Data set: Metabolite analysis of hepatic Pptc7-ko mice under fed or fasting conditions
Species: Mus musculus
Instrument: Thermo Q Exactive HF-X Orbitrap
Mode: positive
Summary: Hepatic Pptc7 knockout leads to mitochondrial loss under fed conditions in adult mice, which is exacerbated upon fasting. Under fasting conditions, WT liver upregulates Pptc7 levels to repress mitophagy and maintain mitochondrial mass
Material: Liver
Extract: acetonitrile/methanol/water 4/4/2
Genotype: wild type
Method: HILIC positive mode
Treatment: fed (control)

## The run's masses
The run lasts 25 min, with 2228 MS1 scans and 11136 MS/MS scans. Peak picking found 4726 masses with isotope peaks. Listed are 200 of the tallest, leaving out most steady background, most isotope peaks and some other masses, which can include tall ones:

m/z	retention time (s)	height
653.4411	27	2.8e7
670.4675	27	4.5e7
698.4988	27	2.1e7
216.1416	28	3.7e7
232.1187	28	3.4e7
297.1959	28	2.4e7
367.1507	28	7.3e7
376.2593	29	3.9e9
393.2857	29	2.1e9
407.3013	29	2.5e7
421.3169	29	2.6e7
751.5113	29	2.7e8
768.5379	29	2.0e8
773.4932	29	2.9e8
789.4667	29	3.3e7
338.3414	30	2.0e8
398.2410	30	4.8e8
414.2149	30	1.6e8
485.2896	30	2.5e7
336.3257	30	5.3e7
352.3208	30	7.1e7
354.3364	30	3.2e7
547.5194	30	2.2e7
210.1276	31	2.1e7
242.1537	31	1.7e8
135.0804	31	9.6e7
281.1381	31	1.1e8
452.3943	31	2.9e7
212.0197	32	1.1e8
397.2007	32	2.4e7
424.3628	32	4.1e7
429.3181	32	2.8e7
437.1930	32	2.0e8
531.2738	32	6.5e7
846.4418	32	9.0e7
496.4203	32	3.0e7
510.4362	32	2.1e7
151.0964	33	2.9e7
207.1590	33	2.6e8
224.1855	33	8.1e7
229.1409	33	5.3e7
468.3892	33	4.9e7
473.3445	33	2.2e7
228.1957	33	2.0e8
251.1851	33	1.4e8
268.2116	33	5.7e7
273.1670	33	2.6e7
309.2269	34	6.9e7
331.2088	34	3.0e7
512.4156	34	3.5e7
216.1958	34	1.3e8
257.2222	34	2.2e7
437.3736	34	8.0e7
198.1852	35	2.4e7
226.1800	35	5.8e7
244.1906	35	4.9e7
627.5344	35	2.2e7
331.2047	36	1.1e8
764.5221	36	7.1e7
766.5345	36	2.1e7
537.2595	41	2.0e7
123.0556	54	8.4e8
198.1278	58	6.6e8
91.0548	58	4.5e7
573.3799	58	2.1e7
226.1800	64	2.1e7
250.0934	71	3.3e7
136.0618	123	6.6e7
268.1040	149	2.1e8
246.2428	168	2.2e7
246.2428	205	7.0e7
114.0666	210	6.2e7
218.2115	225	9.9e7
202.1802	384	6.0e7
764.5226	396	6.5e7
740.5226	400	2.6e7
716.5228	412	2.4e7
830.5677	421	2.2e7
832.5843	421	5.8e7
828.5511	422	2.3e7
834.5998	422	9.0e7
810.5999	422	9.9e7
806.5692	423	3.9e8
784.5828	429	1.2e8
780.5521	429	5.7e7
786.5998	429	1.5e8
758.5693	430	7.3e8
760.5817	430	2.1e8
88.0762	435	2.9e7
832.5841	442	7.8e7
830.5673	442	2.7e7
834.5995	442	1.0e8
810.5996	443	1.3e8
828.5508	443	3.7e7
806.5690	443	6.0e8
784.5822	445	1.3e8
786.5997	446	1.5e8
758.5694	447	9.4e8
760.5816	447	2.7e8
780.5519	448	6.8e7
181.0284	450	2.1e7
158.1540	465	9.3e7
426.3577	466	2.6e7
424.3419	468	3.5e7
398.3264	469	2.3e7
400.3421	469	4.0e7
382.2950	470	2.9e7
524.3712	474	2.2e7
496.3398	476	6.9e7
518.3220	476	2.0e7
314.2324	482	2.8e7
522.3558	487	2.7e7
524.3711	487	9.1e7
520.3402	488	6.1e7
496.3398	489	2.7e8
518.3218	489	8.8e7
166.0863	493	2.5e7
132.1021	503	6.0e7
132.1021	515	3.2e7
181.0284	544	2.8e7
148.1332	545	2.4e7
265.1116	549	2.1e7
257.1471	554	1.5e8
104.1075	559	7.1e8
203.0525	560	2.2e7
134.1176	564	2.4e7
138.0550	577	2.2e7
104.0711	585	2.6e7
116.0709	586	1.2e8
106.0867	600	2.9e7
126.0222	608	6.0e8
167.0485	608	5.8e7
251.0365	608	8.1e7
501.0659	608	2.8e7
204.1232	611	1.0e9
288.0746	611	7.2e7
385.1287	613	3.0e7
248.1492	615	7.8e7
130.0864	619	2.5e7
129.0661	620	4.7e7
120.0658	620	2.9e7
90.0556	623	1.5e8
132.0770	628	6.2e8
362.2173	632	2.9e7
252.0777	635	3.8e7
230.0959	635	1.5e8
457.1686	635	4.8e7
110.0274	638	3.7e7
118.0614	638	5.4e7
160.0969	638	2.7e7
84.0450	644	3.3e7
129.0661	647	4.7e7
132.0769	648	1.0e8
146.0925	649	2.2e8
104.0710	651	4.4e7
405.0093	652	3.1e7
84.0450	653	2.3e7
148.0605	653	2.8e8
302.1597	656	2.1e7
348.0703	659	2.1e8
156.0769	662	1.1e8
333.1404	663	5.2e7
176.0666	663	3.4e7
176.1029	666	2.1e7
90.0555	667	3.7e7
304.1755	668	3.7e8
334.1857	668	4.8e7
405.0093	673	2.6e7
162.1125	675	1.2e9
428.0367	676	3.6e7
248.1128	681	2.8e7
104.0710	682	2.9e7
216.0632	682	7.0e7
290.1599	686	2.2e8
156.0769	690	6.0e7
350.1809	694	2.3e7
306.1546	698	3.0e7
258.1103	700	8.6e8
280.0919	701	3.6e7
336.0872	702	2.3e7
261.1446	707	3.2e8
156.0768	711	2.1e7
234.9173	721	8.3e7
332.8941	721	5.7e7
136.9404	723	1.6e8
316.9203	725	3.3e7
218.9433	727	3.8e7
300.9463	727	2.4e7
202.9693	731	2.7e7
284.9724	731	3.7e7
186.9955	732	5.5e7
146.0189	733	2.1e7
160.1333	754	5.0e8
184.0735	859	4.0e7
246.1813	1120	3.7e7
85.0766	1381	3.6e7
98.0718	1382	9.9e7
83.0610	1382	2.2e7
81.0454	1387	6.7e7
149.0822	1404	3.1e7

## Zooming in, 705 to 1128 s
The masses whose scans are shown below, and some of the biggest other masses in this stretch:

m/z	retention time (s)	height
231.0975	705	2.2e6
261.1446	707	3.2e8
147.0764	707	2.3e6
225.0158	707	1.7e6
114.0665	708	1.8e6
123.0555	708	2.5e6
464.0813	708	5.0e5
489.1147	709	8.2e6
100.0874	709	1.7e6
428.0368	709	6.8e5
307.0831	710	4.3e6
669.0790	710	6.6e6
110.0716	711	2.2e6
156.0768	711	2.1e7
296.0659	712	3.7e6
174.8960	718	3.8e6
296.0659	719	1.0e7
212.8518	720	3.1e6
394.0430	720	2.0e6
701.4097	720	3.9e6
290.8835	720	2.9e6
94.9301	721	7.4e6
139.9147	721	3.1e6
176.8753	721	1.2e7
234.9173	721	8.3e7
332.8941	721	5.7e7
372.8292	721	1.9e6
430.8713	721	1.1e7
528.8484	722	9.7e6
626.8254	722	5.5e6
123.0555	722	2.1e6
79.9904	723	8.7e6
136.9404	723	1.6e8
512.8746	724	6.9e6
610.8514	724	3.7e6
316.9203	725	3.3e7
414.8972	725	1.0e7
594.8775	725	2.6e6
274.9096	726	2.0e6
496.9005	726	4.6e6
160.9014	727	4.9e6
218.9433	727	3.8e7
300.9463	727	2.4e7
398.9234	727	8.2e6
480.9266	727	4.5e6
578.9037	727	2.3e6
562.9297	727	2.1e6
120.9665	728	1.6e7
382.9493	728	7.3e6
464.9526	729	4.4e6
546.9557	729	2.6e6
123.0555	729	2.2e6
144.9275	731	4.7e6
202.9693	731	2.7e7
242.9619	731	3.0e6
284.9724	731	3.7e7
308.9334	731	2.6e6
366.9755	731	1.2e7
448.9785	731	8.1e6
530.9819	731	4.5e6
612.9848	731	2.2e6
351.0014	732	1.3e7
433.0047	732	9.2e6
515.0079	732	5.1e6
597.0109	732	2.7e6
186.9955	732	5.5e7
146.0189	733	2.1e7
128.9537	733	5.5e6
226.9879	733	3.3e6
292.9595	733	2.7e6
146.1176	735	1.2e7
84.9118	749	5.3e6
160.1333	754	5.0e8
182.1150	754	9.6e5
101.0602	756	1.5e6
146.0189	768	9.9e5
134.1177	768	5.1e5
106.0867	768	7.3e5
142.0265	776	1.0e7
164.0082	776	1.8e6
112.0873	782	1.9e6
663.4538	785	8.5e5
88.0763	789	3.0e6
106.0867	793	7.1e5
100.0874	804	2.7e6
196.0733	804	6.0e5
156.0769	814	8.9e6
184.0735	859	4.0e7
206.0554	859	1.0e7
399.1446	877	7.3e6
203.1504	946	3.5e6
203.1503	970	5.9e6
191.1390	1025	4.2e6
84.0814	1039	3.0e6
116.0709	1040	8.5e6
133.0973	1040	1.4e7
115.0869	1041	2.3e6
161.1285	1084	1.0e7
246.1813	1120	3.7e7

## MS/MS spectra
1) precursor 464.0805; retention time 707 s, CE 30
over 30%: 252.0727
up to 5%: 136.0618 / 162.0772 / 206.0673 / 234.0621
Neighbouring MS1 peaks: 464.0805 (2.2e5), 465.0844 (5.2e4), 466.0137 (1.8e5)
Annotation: Putatively 2-[[9-[(2S,3S,4R,5R)-3,4-dihydroxy-5-(phosphonooxymethyl)oxolan-2-yl]purin-6-yl]amino]butanedioic acid (C14H18N5O11P, [M+H]+): O=C(O)CC(Nc1ncnc2c1ncn2C1OC(COP(=O)(O)O)C(O)C1O)C(=O)O. Compound class: Purine nucleotides.
Fragment ions:
  252.0727 = C8H14NO8+

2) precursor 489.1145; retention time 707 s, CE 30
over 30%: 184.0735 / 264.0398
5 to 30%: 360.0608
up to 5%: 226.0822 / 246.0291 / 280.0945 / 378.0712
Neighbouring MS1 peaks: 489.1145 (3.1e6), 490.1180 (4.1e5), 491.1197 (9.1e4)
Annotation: Citicoline, C14H27N4O11P2, [M]+, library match (level 2). SMILES C[N+](C)(C)CCOP(=O)(O)OP(=O)(O)OCC1OC(n2ccc(N)nc2=O)C(O)C1O. Compound class: Nucleosides, nucleotides, and analogues > Pyrimidine nucleotides.
Fragment ions:
  360.0608 = C12H15N3O8P+
  280.0945 = C12H14N3O5+
  226.0822 = C9H12N3O4+ from *CC1OC(n2ccc(N)nc2=O)C(O)C1O
  184.0735 = C5H15NO4P+ phosphocholine head group

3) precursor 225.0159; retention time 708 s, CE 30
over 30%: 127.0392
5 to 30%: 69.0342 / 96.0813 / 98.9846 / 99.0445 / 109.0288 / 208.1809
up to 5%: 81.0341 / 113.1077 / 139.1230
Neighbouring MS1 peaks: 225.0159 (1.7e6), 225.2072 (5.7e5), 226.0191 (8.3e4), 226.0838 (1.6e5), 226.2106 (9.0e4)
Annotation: The ion is C6H10O7P+.
Fragment ions:
  127.0392 = C6H7O3+ (loss of H3PO4)
  109.0288 = C6H5O2+
  99.0445 = C5H7O2+ (loss of CH3O5P)
  98.9846 = H4O4P+ (loss of C6H6O3)
  69.0342 = C4H5O+ (loss of C2H5O6P)

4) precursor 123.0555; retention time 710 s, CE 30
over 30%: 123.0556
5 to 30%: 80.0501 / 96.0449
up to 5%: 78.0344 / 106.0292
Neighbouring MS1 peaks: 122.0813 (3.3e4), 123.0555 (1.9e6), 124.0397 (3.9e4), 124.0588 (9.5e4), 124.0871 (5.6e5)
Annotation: Tentatively Nicotinamide, NC(=O)c1cccnc1 (C6H6N2O, [M+H]+). Class: Pyridines and derivatives.
Candidates for C6H6N2O [M+H]+, with the chance of each:
  Nicotinamide, NC(=O)c1cccnc1 (0.65)
  other (0.35)
Fragment ions:
  123.0556 = C6H7N2O+ (precursor)
  106.0292 = C6H4NO+ (loss of NH3)
  96.0449 = C5H6NO+ (loss of HCN)
  80.0501 = C5H6N+ (loss of HNCO)
  78.0344 = C5H4N+ (loss of CH3NO)

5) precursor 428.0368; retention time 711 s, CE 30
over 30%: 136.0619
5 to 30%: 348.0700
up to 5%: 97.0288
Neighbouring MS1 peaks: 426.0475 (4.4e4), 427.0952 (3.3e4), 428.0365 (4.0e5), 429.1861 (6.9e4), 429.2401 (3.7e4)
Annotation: Tentatively Adenosine 5'-diphosphate, Nc1ncnc2c1ncn2C1OC(COP(=O)(O)OP(=O)(O)O)C(O)C1O (C10H15N5O10P2, [M+H]+). Class: Purine nucleotides.
Candidates for C10H15N5O10P2 [M+H]+, with the chance of each:
  Adenosine 5'-diphosphate, Nc1ncnc2c1ncn2C1OC(COP(=O)(O)OP(=O)(O)O)C(O)C1O (0.69)
  Adenosine 3',5'-diphosphate, Nc1ncnc2c1ncn2C1OC(COP(=O)(O)O)C(OP(=O)(O)O)C1O (0.05)
  other (0.26)

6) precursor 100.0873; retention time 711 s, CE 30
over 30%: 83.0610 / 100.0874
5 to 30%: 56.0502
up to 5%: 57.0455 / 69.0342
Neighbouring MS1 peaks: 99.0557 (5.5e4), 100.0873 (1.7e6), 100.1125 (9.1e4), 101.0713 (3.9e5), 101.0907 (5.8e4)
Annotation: Ion C4H10N3+, likely [M+H]+ of C4H9N3; structure open.
Fragment ions:
  100.0874 = C4H10N3+ (precursor)
  83.0610 = C4H7N2+ (loss of NH3)
  56.0502 = C3H6N+ (loss of CH4N2)

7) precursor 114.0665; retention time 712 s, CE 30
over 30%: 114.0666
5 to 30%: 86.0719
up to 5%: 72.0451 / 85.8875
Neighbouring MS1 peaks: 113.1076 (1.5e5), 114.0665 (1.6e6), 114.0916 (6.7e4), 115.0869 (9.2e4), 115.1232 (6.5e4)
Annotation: Ion C4H8N3O+, likely [M+H]+ of C4H7N3O; structure open.
Candidates for C4H7N3O [M+H]+, with the chance of each:
  Creatinine, CN1CC(=O)NC1=N (0.31)
  1-methyl-2,5-dihydro-1,2,4-triazin-6-one, CN1NC=NCC1=O (0.04)
  other (0.65)
Fragment ions:
  114.0666 = C4H8N3O+ (precursor)
  86.0719 = C3H8N3+ (loss of CO)
  72.0451 = C3H6NO+ (loss of CH2N2)

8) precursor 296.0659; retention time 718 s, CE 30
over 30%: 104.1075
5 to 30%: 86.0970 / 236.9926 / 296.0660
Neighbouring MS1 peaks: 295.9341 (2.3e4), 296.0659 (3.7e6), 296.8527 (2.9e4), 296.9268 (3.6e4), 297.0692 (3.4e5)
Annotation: Best structure, with high confidence: Glycero-3-phosphocholine, C[N+](C)(C)CCOP(=O)([O-])OCC(O)CO (C8H20NO6P, [M+K]+). Class: Glycerophospholipids.
Candidates for C8H20NO6P [M+K]+, with the chance of each:
  Glycero-3-phosphocholine, C[N+](C)(C)CCOP(=O)([O-])OCC(O)CO (0.95)
  other (0.05)
Fragment ions:
  296.0660 = C8H20KNO6P+ (precursor)
  236.9926 = C5H11KO6P+ from *CCOP(=O)([O-])OCC(O)CO
  104.1075 = C5H14NO+ choline
  86.0970 = C5H12N+

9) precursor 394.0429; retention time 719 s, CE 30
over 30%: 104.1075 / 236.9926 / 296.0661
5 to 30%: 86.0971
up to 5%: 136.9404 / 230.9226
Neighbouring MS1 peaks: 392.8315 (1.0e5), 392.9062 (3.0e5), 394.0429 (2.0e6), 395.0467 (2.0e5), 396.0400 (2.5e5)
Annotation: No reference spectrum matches. Ranked ion formulas (unconfirmed): C11H19NNaO9P2+, score 0.60. Top candidate: [M+Na]+ of C11H19NO9P2. Assuming C11H19NNaO9P2+: peaks explained: 296.0661 C11H16NNaO5P+, 104.1075 C5H14NO+, 86.0971 C5H12N+. Mass differences fit H3PO4 to 296.0661.

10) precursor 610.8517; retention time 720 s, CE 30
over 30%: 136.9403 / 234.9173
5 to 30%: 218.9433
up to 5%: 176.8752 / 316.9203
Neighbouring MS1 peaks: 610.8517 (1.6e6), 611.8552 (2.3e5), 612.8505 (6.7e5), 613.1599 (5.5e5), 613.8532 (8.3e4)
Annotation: Likely inorganic or metal-containing ion.

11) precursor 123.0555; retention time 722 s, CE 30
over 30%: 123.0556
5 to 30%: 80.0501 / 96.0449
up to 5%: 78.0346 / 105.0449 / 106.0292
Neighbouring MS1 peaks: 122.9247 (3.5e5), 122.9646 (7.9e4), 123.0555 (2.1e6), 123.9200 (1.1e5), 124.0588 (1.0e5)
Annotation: Tentatively Nicotinamide, NC(=O)c1cccnc1 (C6H6N2O, [M+H]+). Class: Pyridines and derivatives.
Candidates for C6H6N2O [M+H]+, with the chance of each:
  Nicotinamide, NC(=O)c1cccnc1 (0.65)
  other (0.35)
Fragment ions:
  123.0556 = C6H7N2O+ (precursor)
  106.0292 = C6H4NO+ (loss of NH3)
  96.0449 = C5H6NO+ (loss of HCN)
  80.0501 = C5H6N+ (loss of HNCO)

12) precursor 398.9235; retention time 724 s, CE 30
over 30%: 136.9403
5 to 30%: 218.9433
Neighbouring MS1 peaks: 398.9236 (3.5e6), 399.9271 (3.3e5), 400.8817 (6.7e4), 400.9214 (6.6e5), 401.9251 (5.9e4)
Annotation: Likely inorganic or metal-containing ion.

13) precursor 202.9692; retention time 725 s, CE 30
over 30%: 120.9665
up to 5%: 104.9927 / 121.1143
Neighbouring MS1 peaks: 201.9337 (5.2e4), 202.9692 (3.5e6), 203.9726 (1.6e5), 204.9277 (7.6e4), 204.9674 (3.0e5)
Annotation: Probably not a sample metabolite as such: salt cluster ion, C2H6O6PNa2+. A better scan would help confirm this.

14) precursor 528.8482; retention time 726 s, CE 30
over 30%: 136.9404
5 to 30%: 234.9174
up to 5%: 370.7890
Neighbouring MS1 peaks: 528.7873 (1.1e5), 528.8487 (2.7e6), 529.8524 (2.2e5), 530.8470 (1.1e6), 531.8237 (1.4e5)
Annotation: Likely inorganic or metal-containing ion.

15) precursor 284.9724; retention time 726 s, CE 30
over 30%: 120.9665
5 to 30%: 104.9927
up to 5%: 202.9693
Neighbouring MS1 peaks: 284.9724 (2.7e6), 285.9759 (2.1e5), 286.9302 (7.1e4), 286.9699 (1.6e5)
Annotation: Likely inorganic or metal-containing ion.

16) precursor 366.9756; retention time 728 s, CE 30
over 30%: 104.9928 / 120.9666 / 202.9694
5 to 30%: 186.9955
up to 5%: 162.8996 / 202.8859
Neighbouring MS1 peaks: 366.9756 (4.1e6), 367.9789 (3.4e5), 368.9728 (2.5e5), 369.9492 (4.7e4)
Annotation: Probably not a sample metabolite as such: salt cluster ion, C6H12O10PNa4+.

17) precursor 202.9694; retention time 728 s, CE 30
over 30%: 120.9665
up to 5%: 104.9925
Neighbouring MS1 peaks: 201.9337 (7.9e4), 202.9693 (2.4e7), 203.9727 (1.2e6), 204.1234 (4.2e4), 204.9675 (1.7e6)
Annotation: Probably not a sample metabolite as such: salt cluster ion, C2H6O6PNa2+.

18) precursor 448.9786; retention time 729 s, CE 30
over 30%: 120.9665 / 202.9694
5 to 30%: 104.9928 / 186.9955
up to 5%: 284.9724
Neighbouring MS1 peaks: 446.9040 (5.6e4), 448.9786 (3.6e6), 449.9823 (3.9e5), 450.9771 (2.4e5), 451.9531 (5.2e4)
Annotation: Likely inorganic or metal-containing ion.

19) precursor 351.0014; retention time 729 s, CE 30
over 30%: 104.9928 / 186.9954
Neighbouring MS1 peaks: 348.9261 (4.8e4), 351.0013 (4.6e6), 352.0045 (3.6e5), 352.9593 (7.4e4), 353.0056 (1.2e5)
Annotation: Probably not a sample metabolite as such: salt cluster ion, C8H12O8Na5+.

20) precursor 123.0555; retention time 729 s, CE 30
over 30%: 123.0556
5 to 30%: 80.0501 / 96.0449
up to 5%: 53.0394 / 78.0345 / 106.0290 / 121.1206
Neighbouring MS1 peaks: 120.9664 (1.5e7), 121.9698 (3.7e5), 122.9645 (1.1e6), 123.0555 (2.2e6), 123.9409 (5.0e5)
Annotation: Tentatively Nicotinamide, NC(=O)c1cccnc1 (C6H6N2O, [M+H]+). Class: Pyridines and derivatives.
Candidates for C6H6N2O [M+H]+, with the chance of each:
  Nicotinamide, NC(=O)c1cccnc1 (0.64)
  other (0.36)
Fragment ions:
  123.0556 = C6H7N2O+ (precursor)
  106.0290 = C6H4NO+ (loss of NH3)
  96.0449 = C5H6NO+ (loss of HCN)
  80.0501 = C5H6N+ (loss of HNCO)
  78.0345 = C5H4N+ (loss of CH3NO)

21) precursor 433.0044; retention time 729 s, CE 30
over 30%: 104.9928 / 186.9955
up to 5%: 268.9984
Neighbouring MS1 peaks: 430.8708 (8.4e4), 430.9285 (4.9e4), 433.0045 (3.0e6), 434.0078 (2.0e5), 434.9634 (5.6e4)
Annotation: Probably not a sample metabolite as such: salt cluster ion, C10H15O10Na6+.

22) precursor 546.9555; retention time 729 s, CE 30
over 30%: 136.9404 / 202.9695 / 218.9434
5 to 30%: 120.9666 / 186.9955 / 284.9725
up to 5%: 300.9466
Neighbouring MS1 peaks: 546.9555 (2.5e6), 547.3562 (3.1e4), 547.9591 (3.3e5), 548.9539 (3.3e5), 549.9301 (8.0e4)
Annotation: Likely inorganic or metal-containing ion.

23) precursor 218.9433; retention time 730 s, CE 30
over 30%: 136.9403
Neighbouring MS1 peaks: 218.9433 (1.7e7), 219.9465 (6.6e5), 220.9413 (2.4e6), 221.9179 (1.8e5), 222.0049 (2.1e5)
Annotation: Probably not a sample metabolite as such: salt cluster ion, C2H6O6PNaK+.

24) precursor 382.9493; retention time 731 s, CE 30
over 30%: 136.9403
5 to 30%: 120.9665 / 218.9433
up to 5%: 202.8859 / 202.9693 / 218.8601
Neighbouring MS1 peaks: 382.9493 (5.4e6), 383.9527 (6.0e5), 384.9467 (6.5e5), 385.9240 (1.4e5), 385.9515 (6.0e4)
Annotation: Likely inorganic or metal-containing ion.

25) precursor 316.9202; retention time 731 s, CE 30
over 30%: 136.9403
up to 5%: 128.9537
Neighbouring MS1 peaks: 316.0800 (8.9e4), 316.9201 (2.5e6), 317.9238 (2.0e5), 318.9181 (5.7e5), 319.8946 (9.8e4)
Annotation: Likely inorganic or metal-containing ion.

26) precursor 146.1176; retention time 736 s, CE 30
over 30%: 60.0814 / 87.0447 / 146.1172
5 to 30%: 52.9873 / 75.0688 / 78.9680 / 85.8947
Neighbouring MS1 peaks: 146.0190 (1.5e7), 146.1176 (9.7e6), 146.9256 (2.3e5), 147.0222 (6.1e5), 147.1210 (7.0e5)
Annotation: The ion is C7H16NO2+.
Fragment ions:
  146.1172 = C7H16NO2+ (precursor)
  87.0447 = C4H7O2+ (loss of C3H9N)
  60.0814 = C3H10N+ (loss of C4H6O2)

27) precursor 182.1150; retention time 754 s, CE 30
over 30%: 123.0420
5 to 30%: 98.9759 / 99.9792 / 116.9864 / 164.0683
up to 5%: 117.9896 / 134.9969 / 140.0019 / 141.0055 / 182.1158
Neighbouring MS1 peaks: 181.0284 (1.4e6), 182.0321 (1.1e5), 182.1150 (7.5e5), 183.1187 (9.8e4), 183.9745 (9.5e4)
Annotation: The ion is C8H17NNaO2+. Another ion of the same compound would help confirm this.
Fragment ions:
  182.1158 = C8H17NNaO2+ (precursor)
  123.0420 = C5H8NaO2+ (loss of C3H9N)

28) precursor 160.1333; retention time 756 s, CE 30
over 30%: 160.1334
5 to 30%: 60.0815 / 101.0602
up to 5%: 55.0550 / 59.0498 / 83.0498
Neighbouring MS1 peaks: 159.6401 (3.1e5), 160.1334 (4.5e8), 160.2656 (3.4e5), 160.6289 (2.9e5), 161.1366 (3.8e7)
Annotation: The ion is C8H18NO2+.
Fragment ions:
  160.1334 = C8H18NO2+ (precursor)
  101.0602 = C5H9O2+ (loss of C3H9N)
  83.0498 = C5H7O+
  60.0815 = C3H10N+ (loss of C5H8O2)
  55.0550 = C4H7+ (loss of C4H11NO2)

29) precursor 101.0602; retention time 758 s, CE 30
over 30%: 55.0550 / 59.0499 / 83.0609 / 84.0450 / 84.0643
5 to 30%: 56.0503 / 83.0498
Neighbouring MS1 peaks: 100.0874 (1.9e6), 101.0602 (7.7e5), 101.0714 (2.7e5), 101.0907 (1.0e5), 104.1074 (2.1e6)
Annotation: Appears at about the same time as scan 28, which has this ion among its fragments, so it may be a piece formed before the scan. From this scan alone: Ion C5H9O2+, likely [M+H]+ of C5H8O2; structure open.
Candidates for C5H8O2 [M+H]+, with the chance of each:
  5-valerolactone, O=C1CCCCO1 (0.26)
  other (0.74)
Fragment ions:
  83.0498 = C5H7O+ (loss of H2O)
  59.0499 = C3H7O+ (loss of C2H2O)
  55.0550 = C4H7+ (loss of CH2O2)

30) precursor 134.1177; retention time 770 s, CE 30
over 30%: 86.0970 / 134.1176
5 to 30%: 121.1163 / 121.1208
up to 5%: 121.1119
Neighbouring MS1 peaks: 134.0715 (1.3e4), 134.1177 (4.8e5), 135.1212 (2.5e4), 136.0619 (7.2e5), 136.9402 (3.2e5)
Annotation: The ion is C6H16NO2+. Class: Organonitrogen compounds. A better scan would help confirm this.
Fragment ions:
  134.1176 = C6H16NO2+ (precursor)
  86.0970 = C5H12N+ (loss of CH4O2)

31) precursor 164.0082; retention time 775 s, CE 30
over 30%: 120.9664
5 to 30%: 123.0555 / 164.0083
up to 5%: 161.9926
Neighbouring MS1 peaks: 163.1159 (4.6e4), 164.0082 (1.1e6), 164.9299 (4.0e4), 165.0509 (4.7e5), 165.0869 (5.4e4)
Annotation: Best structure, with high confidence: Ethanolamine phosphate, NCCOP(=O)(O)O (C2H8NO4P, [M+Na]+). Class: Organic phosphoric acids and derivatives.
Candidates for C2H8NO4P [M+Na]+, with the chance of each:
  Ethanolamine phosphate, NCCOP(=O)(O)O (0.94)
  other (0.06)
Fragment ions:
  164.0083 = C2H8NNaO4P+ (precursor)
  120.9664 = H3NaO4P+ (loss of C2H5N)

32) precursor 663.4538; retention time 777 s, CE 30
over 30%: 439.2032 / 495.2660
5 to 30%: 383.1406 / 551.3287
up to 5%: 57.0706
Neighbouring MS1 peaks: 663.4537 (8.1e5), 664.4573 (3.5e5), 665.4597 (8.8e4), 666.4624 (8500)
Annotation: The ion is C42H64O4P+.

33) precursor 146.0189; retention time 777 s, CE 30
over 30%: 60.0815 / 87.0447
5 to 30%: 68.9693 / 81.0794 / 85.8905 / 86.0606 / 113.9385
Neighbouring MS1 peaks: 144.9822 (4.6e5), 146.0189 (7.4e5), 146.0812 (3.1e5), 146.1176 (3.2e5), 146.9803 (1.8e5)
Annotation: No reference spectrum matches. No confident formula.

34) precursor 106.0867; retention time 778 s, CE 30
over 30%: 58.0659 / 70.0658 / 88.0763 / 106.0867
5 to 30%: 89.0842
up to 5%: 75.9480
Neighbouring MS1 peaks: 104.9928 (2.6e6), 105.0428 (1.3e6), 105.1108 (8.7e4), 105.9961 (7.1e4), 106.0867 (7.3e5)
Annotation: [M+H]+ of C4H11NO2, probably Diethanolamine, OCCNCCO. Class: Organonitrogen compounds.
Candidates for C4H11NO2 [M+H]+, with the chance of each:
  Diethanolamine, OCCNCCO (0.71)
  other (0.29)
Fragment ions:
  106.0867 = C4H12NO2+ (precursor)
  88.0763 = C4H10NO+ (loss of H2O)
  70.0658 = C4H8N+ (loss of 2 H2O)
  58.0659 = C3H8N+ (loss of CH4O2)

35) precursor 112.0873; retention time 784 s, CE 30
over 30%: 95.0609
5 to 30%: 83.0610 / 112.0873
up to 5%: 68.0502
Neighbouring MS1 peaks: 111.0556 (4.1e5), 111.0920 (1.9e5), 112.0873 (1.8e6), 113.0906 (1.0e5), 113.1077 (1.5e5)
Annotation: Best structure, with high confidence: Histamine, NCCc1c[nH]cn1 (C5H9N3, [M+H]+). Class: Organonitrogen compounds.
Candidates for C5H9N3 [M+H]+, with the chance of each:
  Histamine, NCCc1c[nH]cn1 (0.97)
  other (0.03)
Fragment ions:
  112.0873 = C5H10N3+ (precursor)
  95.0609 = C5H7N2+ (loss of NH3)
  83.0610 = C4H7N2+ (loss of CH3N)

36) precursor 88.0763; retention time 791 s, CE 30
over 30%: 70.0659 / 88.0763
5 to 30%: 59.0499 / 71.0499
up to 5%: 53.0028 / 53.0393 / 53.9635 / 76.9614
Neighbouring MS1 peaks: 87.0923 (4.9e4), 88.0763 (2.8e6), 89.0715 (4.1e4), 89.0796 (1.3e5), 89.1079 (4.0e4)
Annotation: Ion C4H10NO+, likely [M+H]+ of C4H9NO; structure open.
Candidates for C4H9NO [M+H]+, with the chance of each:
  3-aminobut-3-en-2-ol, C=C(N)C(C)O (0.12)
  1-aminobut-3-en-1-ol, C=CCC(N)O (0.04)
  2-methylazetidin-2-ol, CC1(O)CCN1 (0.04)
  other (0.80)
Fragment ions:
  88.0763 = C4H10NO+ (precursor)
  71.0499 = C4H7O+ (loss of NH3)
  70.0659 = C4H8N+ (loss of H2O)
  59.0499 = C3H7O+ (loss of CH3N)
  53.0393 = C4H5+ (loss of H2O + NH3)

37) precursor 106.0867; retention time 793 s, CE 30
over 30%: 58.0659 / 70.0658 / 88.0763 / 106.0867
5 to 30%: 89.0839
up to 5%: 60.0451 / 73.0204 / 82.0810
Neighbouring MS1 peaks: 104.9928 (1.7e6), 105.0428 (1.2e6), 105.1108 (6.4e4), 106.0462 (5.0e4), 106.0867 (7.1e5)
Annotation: Tentatively Diethanolamine, OCCNCCO (C4H11NO2, [M+H]+).
Candidates for C4H11NO2 [M+H]+, with the chance of each:
  Diethanolamine, OCCNCCO (0.62)
  other (0.38)
Fragment ions:
  106.0867 = C4H12NO2+ (precursor)
  88.0763 = C4H10NO+ (loss of H2O)
  70.0658 = C4H8N+ (loss of 2 H2O)
  58.0659 = C3H8N+ (loss of CH4O2)

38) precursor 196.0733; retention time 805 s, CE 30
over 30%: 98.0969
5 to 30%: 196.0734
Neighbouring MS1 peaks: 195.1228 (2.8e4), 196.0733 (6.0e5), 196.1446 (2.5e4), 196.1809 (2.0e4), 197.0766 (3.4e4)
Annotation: The ion is C6H15NO4P+. Class: Organic phosphoric acids and derivatives.
Fragment ions:
  196.0734 = C6H15NO4P+ (precursor)
  98.0969 = C6H12N+ (loss of H3PO4)

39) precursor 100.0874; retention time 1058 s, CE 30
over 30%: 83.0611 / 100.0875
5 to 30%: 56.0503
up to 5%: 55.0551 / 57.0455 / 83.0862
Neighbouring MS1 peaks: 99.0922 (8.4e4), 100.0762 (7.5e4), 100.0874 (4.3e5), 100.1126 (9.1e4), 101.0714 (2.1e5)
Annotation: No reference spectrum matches. No confident formula. Mass differences fit NH3 to 83.0611. Small ions: 83.0611 C4H7N2+.

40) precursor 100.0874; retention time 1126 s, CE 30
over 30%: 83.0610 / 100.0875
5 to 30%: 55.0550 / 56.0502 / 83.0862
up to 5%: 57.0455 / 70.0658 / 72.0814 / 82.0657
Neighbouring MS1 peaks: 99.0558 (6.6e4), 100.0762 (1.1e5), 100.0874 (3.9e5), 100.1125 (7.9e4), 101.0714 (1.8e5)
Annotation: Ion C4H10N3+, likely [M+H]+ of C4H9N3; structure open.
Fragment ions:
  100.0875 = C4H10N3+ (precursor)
  83.0610 = C4H7N2+ (loss of NH3)
  56.0502 = C3H6N+ (loss of CH4N2)

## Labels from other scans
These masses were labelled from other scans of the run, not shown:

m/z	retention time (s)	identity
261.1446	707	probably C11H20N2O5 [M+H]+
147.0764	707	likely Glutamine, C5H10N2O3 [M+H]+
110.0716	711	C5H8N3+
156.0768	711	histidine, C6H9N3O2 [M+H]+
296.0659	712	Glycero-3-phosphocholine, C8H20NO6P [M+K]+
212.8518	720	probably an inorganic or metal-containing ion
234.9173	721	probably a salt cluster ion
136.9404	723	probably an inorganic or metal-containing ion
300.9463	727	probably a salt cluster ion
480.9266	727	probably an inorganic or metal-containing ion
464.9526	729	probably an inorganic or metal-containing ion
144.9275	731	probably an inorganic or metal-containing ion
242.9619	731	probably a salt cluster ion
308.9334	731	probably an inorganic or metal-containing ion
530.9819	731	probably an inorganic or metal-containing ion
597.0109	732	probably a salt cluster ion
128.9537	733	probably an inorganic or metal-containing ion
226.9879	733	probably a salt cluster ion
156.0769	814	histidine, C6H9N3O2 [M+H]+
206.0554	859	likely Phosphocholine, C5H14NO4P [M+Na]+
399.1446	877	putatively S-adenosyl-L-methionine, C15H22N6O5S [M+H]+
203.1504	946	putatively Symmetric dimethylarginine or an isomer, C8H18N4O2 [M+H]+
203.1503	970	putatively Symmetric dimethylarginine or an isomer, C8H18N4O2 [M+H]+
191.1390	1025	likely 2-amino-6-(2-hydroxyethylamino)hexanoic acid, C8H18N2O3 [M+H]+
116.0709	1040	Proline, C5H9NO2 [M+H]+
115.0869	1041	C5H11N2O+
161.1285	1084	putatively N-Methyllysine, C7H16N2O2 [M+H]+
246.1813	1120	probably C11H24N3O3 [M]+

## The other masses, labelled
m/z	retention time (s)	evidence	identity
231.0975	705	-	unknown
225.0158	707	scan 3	C6H10O7P+
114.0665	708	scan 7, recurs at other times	probably C4H7N3O [M+H]+ (perhaps background, or a peak's tail)
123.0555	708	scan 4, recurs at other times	tentatively Nicotinamide, C6H6N2O [M+H]+ (perhaps background, or a peak's tail)
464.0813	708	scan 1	putatively 2-[[9-[(2S,3S,4R,5R)-3,4-dihydroxy-5-(phosphonooxymethyl)oxolan-2-yl]purin-6-yl]amino]butanedioic acid, C14H18N5O11P [M+H]+
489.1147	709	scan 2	putatively Citicoline, C14H27N4O11P2 [M]+
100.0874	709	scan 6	probably C4H9N3 [M+H]+
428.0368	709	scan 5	tentatively Adenosine 5'-diphosphate, C10H15N5O10P2 [M+H]+
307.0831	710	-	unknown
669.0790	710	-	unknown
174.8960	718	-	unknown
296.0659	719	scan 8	Glycero-3-phosphocholine, C8H20NO6P [M+K]+
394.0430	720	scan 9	unknown
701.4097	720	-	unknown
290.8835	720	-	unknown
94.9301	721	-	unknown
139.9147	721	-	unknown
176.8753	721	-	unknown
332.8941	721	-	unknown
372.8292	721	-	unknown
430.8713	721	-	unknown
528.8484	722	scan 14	probably an inorganic or metal-containing ion
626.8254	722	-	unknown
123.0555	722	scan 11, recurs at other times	tentatively Nicotinamide, C6H6N2O [M+H]+ (perhaps background, or a peak's tail)
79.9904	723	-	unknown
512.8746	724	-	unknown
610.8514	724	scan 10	probably an inorganic or metal-containing ion
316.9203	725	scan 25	probably an inorganic or metal-containing ion
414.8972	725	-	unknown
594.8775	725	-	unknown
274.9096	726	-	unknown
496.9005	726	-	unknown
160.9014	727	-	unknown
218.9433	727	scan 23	probably a salt cluster ion
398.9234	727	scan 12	probably an inorganic or metal-containing ion
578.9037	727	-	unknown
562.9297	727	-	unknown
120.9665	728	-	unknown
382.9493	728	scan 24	probably an inorganic or metal-containing ion
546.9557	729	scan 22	probably an inorganic or metal-containing ion
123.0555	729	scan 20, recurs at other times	tentatively Nicotinamide, C6H6N2O [M+H]+ (perhaps background, or a peak's tail)
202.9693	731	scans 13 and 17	probably a salt cluster ion
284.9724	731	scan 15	probably an inorganic or metal-containing ion
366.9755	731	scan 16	probably a salt cluster ion
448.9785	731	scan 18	probably an inorganic or metal-containing ion
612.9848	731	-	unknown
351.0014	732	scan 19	probably a salt cluster ion
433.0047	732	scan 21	probably a salt cluster ion
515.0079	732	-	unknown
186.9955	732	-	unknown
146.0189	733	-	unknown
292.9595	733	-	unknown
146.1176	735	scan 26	C7H16NO2+
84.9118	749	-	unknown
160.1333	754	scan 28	C8H18NO2+
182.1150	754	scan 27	probably C8H17NNaO2+
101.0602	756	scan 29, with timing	C5H9O2+, probably an in-source fragment of the molecule that gives 160.1333 (C8H18NO2+)
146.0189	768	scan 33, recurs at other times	unknown (perhaps background, or a peak's tail)
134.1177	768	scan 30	probably C6H16NO2+
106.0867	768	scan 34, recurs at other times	likely Diethanolamine, C4H11NO2 [M+H]+, usually a lab contaminant (perhaps background, or a peak's tail)
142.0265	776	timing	probably [M+H]+ of the molecule that gives 164.0082 (Ethanolamine phosphate)
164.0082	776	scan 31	Ethanolamine phosphate, C2H8NO4P [M+Na]+
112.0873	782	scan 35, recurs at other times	Histamine, C5H9N3 [M+H]+ (perhaps background, or a peak's tail)
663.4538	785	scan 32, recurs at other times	probably C42H64O4P+ (perhaps background, or a peak's tail)
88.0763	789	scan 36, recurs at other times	probably C4H9NO [M+H]+ (perhaps background, or a peak's tail)
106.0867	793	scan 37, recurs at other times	tentatively Diethanolamine, C4H11NO2 [M+H]+, usually a lab contaminant (perhaps background, or a peak's tail)
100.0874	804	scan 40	probably C4H9N3 [M+H]+
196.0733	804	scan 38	C6H15NO4P+
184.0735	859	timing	probably [M+H]+ of the molecule that gives 206.0554 (likely Phosphocholine)
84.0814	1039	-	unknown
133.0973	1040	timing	probably [M+NH4]+ of the molecule that gives 116.0709 (Proline)

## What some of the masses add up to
- At 776 s, 2 masses probably come from one molecule, Ethanolamine phosphate (C2H8NO4P): 164.0082 [M+Na]+ and 142.0265 [M+H]+.
- At 859 s, 2 masses probably come from one molecule, likely Phosphocholine (C5H14NO4P): 206.0554 [M+Na]+ and 184.0735 [M+H]+.
- At 1040 s, 2 masses probably come from one molecule, Proline (C5H9NO2): 116.0709 [M+H]+ and 133.0973 [M+NH4]+.